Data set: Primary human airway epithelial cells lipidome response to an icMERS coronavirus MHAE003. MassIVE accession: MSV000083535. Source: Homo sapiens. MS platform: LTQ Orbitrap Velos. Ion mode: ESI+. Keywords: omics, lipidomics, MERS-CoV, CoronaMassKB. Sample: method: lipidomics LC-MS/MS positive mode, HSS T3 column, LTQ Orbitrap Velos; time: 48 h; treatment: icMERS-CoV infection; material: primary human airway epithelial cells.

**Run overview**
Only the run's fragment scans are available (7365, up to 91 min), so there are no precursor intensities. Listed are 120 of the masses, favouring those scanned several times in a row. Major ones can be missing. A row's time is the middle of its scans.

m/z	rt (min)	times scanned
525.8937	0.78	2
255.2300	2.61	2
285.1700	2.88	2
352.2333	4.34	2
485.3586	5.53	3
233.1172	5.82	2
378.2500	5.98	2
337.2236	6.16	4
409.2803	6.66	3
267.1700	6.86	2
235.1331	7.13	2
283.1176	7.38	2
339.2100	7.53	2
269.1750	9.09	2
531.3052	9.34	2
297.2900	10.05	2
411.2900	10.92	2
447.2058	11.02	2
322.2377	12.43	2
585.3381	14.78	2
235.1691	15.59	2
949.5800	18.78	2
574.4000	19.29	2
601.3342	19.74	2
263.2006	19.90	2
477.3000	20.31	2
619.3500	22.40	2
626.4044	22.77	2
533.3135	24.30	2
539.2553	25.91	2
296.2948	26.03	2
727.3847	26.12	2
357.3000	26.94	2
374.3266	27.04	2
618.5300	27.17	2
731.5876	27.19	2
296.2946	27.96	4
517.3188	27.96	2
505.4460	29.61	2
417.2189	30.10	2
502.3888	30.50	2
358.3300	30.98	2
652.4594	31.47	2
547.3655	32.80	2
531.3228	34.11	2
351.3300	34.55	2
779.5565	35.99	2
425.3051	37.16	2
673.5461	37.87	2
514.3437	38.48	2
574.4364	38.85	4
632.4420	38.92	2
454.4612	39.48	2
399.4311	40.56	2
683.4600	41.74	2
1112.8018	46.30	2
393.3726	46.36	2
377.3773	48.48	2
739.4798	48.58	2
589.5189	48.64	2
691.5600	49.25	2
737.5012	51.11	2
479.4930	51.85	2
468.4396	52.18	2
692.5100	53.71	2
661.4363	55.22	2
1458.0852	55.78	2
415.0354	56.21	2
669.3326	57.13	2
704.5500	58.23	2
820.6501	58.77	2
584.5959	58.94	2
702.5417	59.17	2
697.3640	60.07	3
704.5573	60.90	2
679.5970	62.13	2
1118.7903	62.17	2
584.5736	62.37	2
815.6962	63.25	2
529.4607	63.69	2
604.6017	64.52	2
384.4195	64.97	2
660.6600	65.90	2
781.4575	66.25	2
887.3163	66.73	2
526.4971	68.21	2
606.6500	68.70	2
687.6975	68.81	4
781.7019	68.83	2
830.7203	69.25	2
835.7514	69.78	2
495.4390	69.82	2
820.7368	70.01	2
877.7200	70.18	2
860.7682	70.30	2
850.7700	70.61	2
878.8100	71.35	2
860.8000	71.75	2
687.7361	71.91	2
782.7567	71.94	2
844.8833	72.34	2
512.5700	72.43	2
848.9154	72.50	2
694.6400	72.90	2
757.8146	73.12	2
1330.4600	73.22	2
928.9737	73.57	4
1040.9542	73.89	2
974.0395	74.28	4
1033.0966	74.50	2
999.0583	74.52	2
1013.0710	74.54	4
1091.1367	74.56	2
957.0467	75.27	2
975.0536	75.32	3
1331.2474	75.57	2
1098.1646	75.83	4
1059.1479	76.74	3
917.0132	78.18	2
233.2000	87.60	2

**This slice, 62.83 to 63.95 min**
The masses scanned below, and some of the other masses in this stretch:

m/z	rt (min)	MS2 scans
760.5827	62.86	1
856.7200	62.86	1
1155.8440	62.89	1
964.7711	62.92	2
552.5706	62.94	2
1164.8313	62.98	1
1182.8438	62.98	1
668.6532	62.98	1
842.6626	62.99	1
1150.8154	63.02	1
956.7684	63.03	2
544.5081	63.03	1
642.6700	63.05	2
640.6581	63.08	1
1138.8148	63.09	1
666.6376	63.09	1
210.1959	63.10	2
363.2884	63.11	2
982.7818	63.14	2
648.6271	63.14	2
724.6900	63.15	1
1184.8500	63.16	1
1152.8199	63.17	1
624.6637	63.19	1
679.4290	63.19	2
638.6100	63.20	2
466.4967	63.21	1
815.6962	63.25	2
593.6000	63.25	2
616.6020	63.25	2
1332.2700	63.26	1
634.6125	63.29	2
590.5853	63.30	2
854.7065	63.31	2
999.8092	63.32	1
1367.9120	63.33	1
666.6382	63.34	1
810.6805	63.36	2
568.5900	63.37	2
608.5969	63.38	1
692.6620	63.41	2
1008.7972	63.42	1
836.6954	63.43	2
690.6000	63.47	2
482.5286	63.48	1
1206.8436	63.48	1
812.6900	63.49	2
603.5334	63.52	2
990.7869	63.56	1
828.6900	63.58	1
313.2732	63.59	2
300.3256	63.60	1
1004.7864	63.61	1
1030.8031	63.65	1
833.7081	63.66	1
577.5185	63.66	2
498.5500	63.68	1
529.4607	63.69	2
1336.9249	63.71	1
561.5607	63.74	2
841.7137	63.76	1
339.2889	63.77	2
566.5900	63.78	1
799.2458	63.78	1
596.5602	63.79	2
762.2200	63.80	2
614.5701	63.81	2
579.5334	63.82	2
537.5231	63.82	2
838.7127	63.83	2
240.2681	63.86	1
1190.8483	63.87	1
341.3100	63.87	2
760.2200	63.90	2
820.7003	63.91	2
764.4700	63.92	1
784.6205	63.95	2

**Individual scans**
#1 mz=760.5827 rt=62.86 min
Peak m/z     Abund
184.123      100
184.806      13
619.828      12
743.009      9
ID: C42H83NO8P+; most likely C42H83NO8P as [M]+. No structure assigned. This scan alone may not settle the call. Estimated probability 0.73.
Annotated peaks: 184.123 = C14H16+•

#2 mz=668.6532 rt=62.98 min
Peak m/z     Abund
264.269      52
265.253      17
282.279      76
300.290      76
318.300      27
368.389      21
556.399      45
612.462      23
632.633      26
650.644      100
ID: C42H86NO4+; most likely C42H85NO4 as [M+H]+. No structure assigned. Estimated probability 0.97.
Annotated peaks: 650.644 = C42H84NO3+ (H2O lost) | 632.633 = C42H82NO2+ (2 H2O lost) | 368.389 = C24H50NO+ | 318.300 = C18H40NO3+ | 300.290 = C18H38NO2+ | 282.279 = C18H36NO+ | 265.253 = C18H33O+ | 264.269 = C18H34N+

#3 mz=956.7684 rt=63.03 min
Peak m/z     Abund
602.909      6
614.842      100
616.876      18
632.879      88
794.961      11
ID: Best ion formula, uncertain: C62H102NO6+. Much of the strong signal is not assigned to this ion.

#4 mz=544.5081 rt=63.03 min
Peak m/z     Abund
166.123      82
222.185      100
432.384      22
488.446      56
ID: C36H66NO2+; most likely C36H65NO2 as [M+H]+. No structure assigned. Estimated probability 0.99. Likely class: Benzene and substituted derivatives.
Annotated peaks: 488.446 = C32H58NO2+ (C4H8 lost) | 432.384 = C28H50NO2+ | 222.185 = C14H24NO+ | 166.123 = C10H16NO+
Candidates for C36H65NO2 [M+H]+, with the chance of each: CCCCCCCCCCCCCCCCCCCCCC(=O)Nc1cc(C(C)(C)C)cc(C(C)(C)C)c1O (in silico) 0.15 | CCCCCCCCCCCCCCCCCCCCCC(=O)Nc1cc(C(C)(C)C)c(O)c(C(C)(C)C)c1 (in silico) 0.06 | none of these 0.79

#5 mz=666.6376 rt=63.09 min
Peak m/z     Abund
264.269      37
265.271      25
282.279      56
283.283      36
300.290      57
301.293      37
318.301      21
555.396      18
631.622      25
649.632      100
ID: [M+H]+ of Cer 42:1;O3, C42H83NO4. Estimated probability 0.90.
Annotated peaks: 318.301 = C18H40NO3+ | 300.290 = C18H38NO2+ | 282.279 = C18H36NO+ | 264.269 = C18H34N+

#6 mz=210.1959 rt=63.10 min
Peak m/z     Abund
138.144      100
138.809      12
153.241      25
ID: The ion is C12H24N3+. This scan alone may not settle the call. Much of the strong signal is not assigned to this ion.

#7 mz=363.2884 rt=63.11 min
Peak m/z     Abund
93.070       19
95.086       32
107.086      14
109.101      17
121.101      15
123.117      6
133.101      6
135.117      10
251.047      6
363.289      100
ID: [M+H-H2O]+ of MG 20:3, C23H40O4. Estimated probability 0.93.
Annotated peaks: 363.289 = precursor | 135.117 = C10H15+ | 133.101 = C10H13+ | 123.117 = C9H15+ | 121.101 = C9H13+ | 109.101 = C8H13+ | 107.086 = C8H11+ | 95.086 = C7H11+ | 93.070 = C7H9+

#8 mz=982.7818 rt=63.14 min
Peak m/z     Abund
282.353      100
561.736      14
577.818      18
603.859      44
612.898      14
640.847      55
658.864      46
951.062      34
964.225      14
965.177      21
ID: Best ion formula, uncertain: C64H104NO6+. This scan alone may not settle the call. Much of the strong signal is not assigned to this ion.

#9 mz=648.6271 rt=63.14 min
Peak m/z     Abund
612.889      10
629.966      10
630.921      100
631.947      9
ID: Appears at about the same time as scan 5, and the two masses fit one molecule, C42H83NO4, as [M+H]+ there and [M+H-H2O]+ here. That would make the ion C42H82NO3+.

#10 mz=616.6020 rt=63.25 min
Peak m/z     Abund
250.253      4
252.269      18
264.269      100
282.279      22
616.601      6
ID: The ion is C41H78NO2+. Estimated probability 0.99.
Annotated peaks: 616.601 = precursor | 282.279 = C18H36NO+ | 264.269 = C18H34N+ | 252.269 = C17H34N+ | 250.253 = C17H32N+

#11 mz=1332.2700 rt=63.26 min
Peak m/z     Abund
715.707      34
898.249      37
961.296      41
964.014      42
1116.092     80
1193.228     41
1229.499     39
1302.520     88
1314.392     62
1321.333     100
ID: Best ion formula, uncertain: C84H167N2O8+. Another ion of the same compound would help confirm this.

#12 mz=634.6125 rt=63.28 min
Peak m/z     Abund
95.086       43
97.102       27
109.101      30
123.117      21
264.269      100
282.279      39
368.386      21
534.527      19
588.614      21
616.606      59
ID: ceramide; Cer 18:1;O2/23:1; C41H79NO3; [M+H]+. Double-bond positions are not determined.
Annotated peaks: 616.606 = C41H78NO2+ (H2O lost) | 534.527 = C35H68NO2+ | 368.386 = C24H50NO+ | 282.279 = C18H36NO+ | 264.269 = C18H34N+ | 123.117 = C9H15+ | 109.101 = C8H13+ | 97.102 = C7H13+ | 95.086 = C7H11+

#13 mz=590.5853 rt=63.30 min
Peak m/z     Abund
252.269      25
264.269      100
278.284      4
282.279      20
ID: Level 3: Cer 18:1;O2/21:0 | C39H77NO3 | [M+H-H2O]+.
Annotated peaks: 282.279 = C18H36NO+ | 278.284 = C19H36N+ | 264.269 = C18H34N+ | 252.269 = C17H34N+

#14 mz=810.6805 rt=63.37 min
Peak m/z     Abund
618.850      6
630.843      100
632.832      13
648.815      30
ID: The ion is C48H92NO8+. This scan alone may not settle the call. Much of the strong signal is not assigned to this ion.

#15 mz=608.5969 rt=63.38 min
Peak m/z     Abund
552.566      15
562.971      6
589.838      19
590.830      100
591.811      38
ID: Best ion formula, uncertain: C39H78NO3+.

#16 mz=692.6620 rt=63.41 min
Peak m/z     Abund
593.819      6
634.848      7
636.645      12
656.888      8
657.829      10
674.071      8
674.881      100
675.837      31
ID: Reads as inorganic or metal-containing ion. This scan alone may not settle the call. Estimated probability 0.75.

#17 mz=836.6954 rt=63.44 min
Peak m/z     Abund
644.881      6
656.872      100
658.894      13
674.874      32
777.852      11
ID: Best ion formula, uncertain: C50H94NO8+. This scan alone may not settle the call. Much of the strong signal is not assigned to this ion.

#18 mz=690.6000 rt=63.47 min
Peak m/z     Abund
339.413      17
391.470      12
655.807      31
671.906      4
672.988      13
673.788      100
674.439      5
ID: The ion is C43H80NO5+. This scan alone may not settle the call. Much of the strong signal is not assigned to this ion.

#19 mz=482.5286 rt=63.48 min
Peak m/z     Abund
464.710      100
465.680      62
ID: The ion is C32H68NO+. This scan alone may not settle the call.

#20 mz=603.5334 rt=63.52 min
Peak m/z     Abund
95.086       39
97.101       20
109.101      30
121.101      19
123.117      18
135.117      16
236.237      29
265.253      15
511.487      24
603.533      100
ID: C39H71O4+; most likely C39H72O5 as [M+H-H2O]+. No structure assigned. Estimated probability 0.83.
Annotated peaks: 603.533 = precursor | 511.487 = C36H63O+ (C3H8O3 lost) | 265.253 = C18H33O+ | 135.117 = C10H15+ | 123.117 = C9H15+ | 121.101 = C9H13+ | 109.101 = C8H13+ | 97.101 = C7H13+ | 95.086 = C7H11+

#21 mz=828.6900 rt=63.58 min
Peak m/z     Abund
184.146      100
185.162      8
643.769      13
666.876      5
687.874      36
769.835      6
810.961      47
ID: Best ion formula, uncertain: C48H94NO9+. Another ion of the same compound would help confirm this. Estimated probability 0.56.

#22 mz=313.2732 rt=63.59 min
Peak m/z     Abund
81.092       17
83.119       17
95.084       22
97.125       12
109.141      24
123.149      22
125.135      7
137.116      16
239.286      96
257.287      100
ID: The ion is C19H37O3+. This scan alone may not settle the call. Much of the strong signal is not assigned to this ion.

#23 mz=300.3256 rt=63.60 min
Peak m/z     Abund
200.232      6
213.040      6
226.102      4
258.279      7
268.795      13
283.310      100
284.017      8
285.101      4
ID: Best ion formula, uncertain: C19H42NO+. This scan alone may not settle the call. Much of the strong signal is not assigned to this ion.

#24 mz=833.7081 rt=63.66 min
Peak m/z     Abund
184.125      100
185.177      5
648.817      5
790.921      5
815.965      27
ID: Best ion formula, uncertain: C47H98N2O7P+. This scan alone may not settle the call. Estimated probability 0.79.

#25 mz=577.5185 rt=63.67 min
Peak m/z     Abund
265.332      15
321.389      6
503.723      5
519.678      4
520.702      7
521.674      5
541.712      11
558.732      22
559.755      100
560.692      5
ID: The ion is C37H69O4+. This scan alone may not settle the call.

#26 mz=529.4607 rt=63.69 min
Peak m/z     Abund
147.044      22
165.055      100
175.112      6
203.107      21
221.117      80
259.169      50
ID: [M+H]+ of C35H60O3; a weak lead is CCCCCCCCCCCCCCCCCCOC(=O)C=Cc1cc(C(C)(C)C)c(O)c(C(C)(C)C)c1 or something close to it. Estimated probability 0.70. Likely class: Fatty Acyls.
Annotated peaks: 259.169 = C17H23O2+ | 221.117 = C13H17O3+ | 203.107 = C13H15O2+ | 175.112 = C12H15O+ | 165.055 = C9H9O3+ | 147.044 = C9H7O2+

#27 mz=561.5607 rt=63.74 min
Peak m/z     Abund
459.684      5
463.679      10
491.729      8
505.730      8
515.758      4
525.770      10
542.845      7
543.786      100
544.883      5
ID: Best ion formula, uncertain: C38H73O2+. This scan alone may not settle the call.

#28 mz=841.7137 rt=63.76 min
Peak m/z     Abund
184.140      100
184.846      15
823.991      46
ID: Best ion formula, uncertain: C49H98N2O6P+. Another ion of the same compound would help confirm this. Much of the strong signal is not assigned to this ion.

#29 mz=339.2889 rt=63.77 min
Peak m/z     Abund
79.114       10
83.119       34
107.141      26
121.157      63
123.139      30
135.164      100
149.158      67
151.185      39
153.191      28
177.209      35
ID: The ion is C21H39O3+. This scan alone may not settle the call. Much of the strong signal is not assigned to this ion.

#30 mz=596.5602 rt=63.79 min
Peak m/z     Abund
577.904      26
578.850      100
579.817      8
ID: Best ion formula, uncertain: C37H74NO4+.

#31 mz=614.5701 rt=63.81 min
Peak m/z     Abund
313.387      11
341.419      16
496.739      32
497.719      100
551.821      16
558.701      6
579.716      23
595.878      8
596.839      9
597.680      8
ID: Best ion formula, uncertain: C37H76NO5+. Another ion of the same compound would help confirm this. Much of the strong signal is not assigned to this ion.

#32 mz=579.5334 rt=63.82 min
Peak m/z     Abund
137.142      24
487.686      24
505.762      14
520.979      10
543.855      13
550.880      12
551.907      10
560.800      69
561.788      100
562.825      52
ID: The ion is C37H71O4+. This scan alone may not settle the call.

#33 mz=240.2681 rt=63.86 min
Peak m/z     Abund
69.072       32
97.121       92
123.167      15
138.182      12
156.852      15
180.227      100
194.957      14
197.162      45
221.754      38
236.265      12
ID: The ion is C16H34N+. This scan alone may not settle the call. Much of the strong signal is not assigned to this ion.

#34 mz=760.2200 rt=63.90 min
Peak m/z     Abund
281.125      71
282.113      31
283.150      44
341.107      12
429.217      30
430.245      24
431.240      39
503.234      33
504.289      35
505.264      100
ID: Reads as siloxane background ion. This scan alone may not settle the call. Estimated probability 0.93.

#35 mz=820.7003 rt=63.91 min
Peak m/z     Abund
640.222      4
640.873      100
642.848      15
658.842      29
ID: The ion is C50H94NO7+. This scan alone may not settle the call. Much of the strong signal is not assigned to this ion.

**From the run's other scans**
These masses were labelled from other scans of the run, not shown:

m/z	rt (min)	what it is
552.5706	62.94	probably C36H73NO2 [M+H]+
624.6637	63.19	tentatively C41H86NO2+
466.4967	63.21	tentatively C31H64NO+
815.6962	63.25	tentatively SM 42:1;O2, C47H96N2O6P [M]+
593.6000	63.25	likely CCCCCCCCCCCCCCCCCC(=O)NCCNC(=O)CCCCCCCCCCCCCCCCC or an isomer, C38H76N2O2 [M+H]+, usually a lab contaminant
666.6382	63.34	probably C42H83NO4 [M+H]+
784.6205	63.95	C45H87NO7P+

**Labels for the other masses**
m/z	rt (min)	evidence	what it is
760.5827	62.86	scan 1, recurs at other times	probably C42H83NO8P [M]+ (perhaps background, or a peak's tail)
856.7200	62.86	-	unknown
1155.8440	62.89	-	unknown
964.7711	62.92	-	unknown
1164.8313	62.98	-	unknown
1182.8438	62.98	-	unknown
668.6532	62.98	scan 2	probably C42H85NO4 [M+H]+
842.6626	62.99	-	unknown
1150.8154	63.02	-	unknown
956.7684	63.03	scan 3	tentatively C62H102NO6+ (the spectrum may be mixed)
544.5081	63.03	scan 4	probably C36H65NO2 [M+H]+
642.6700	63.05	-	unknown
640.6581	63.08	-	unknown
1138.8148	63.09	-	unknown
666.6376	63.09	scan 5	Cer 42:1;O3, C42H83NO4 [M+H]+
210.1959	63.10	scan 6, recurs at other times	probably C12H24N3+ (the spectrum may be mixed) (perhaps background, or a peak's tail)
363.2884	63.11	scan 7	MG 20:3, C23H40O4 [M+H-H2O]+
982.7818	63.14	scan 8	tentatively C64H104NO6+ (the spectrum may be mixed)
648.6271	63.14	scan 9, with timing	probably [M+H-H2O]+ of the molecule that gives 666.6376 (Cer 42:1;O3)
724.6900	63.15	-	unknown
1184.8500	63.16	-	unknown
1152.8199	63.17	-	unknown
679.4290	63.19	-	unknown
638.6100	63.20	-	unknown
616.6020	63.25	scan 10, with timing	probably [M+H-H2O]+ of the molecule that gives 634.6125 (Cer 18:1;O2/23:1)
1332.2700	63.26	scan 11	tentatively C84H167N2O8+
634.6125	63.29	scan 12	Cer 18:1;O2/23:1, C41H79NO3 [M+H]+
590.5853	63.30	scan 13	Cer 18:1;O2/21:0, C39H77NO3 [M+H-H2O]+
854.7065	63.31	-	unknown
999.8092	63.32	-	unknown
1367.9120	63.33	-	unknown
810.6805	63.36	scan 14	probably C48H92NO8+ (the spectrum may be mixed)
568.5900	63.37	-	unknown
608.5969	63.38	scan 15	tentatively C39H78NO3+
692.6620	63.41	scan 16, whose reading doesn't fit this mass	unknown
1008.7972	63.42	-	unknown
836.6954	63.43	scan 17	tentatively C50H94NO8+ (the spectrum may be mixed)
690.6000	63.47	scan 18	probably C43H80NO5+ (the spectrum may be mixed)
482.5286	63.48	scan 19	probably C32H68NO+
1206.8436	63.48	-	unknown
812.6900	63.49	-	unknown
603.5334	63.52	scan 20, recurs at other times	probably C39H72O5 [M+H-H2O]+ (perhaps background, or a peak's tail)
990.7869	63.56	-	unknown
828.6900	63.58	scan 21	tentatively C48H94NO9+
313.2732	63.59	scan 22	probably C19H37O3+ (the spectrum may be mixed)
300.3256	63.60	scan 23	tentatively C19H42NO+ (the spectrum may be mixed)
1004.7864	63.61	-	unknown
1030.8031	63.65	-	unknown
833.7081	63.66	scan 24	tentatively C47H98N2O7P+
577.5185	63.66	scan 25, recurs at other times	probably C37H69O4+ (perhaps background, or a peak's tail)
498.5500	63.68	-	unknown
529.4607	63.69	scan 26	tentatively CCCCCCCCCCCCCCCCCCOC(=O)C=Cc1cc(C(C)(C)C)c(O)c(C(C)(C)C)c1 or an isomer, C35H60O3 [M+H]+, usually a lab contaminant
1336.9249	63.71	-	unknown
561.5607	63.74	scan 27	tentatively C38H73O2+
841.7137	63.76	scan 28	tentatively C49H98N2O6P+ (the spectrum may be mixed)
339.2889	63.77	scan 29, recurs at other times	probably C21H39O3+ (the spectrum may be mixed) (perhaps background, or a peak's tail)
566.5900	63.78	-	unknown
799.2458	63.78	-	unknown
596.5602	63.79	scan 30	tentatively C37H74NO4+
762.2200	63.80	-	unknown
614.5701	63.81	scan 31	tentatively C37H76NO5+ (the spectrum may be mixed)
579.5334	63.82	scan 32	probably C37H71O4+
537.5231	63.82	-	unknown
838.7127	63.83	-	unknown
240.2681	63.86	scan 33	probably C16H34N+ (the spectrum may be mixed)
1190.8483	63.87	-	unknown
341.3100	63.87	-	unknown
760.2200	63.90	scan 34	probably a siloxane background ion
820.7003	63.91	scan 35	probably C50H94NO7+ (the spectrum may be mixed)
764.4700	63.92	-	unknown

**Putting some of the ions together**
- At 63.09 min, 2 masses probably come from one molecule, Cer 42:1;O3 (C42H83NO4): 666.6376 [M+H]+ and 648.6271 [M+H-H2O]+.
- At 63.29 min, 2 masses probably come from one molecule, Cer 18:1;O2/23:1 (C41H79NO3): 634.6125 [M+H]+ and 616.6020 [M+H-H2O]+.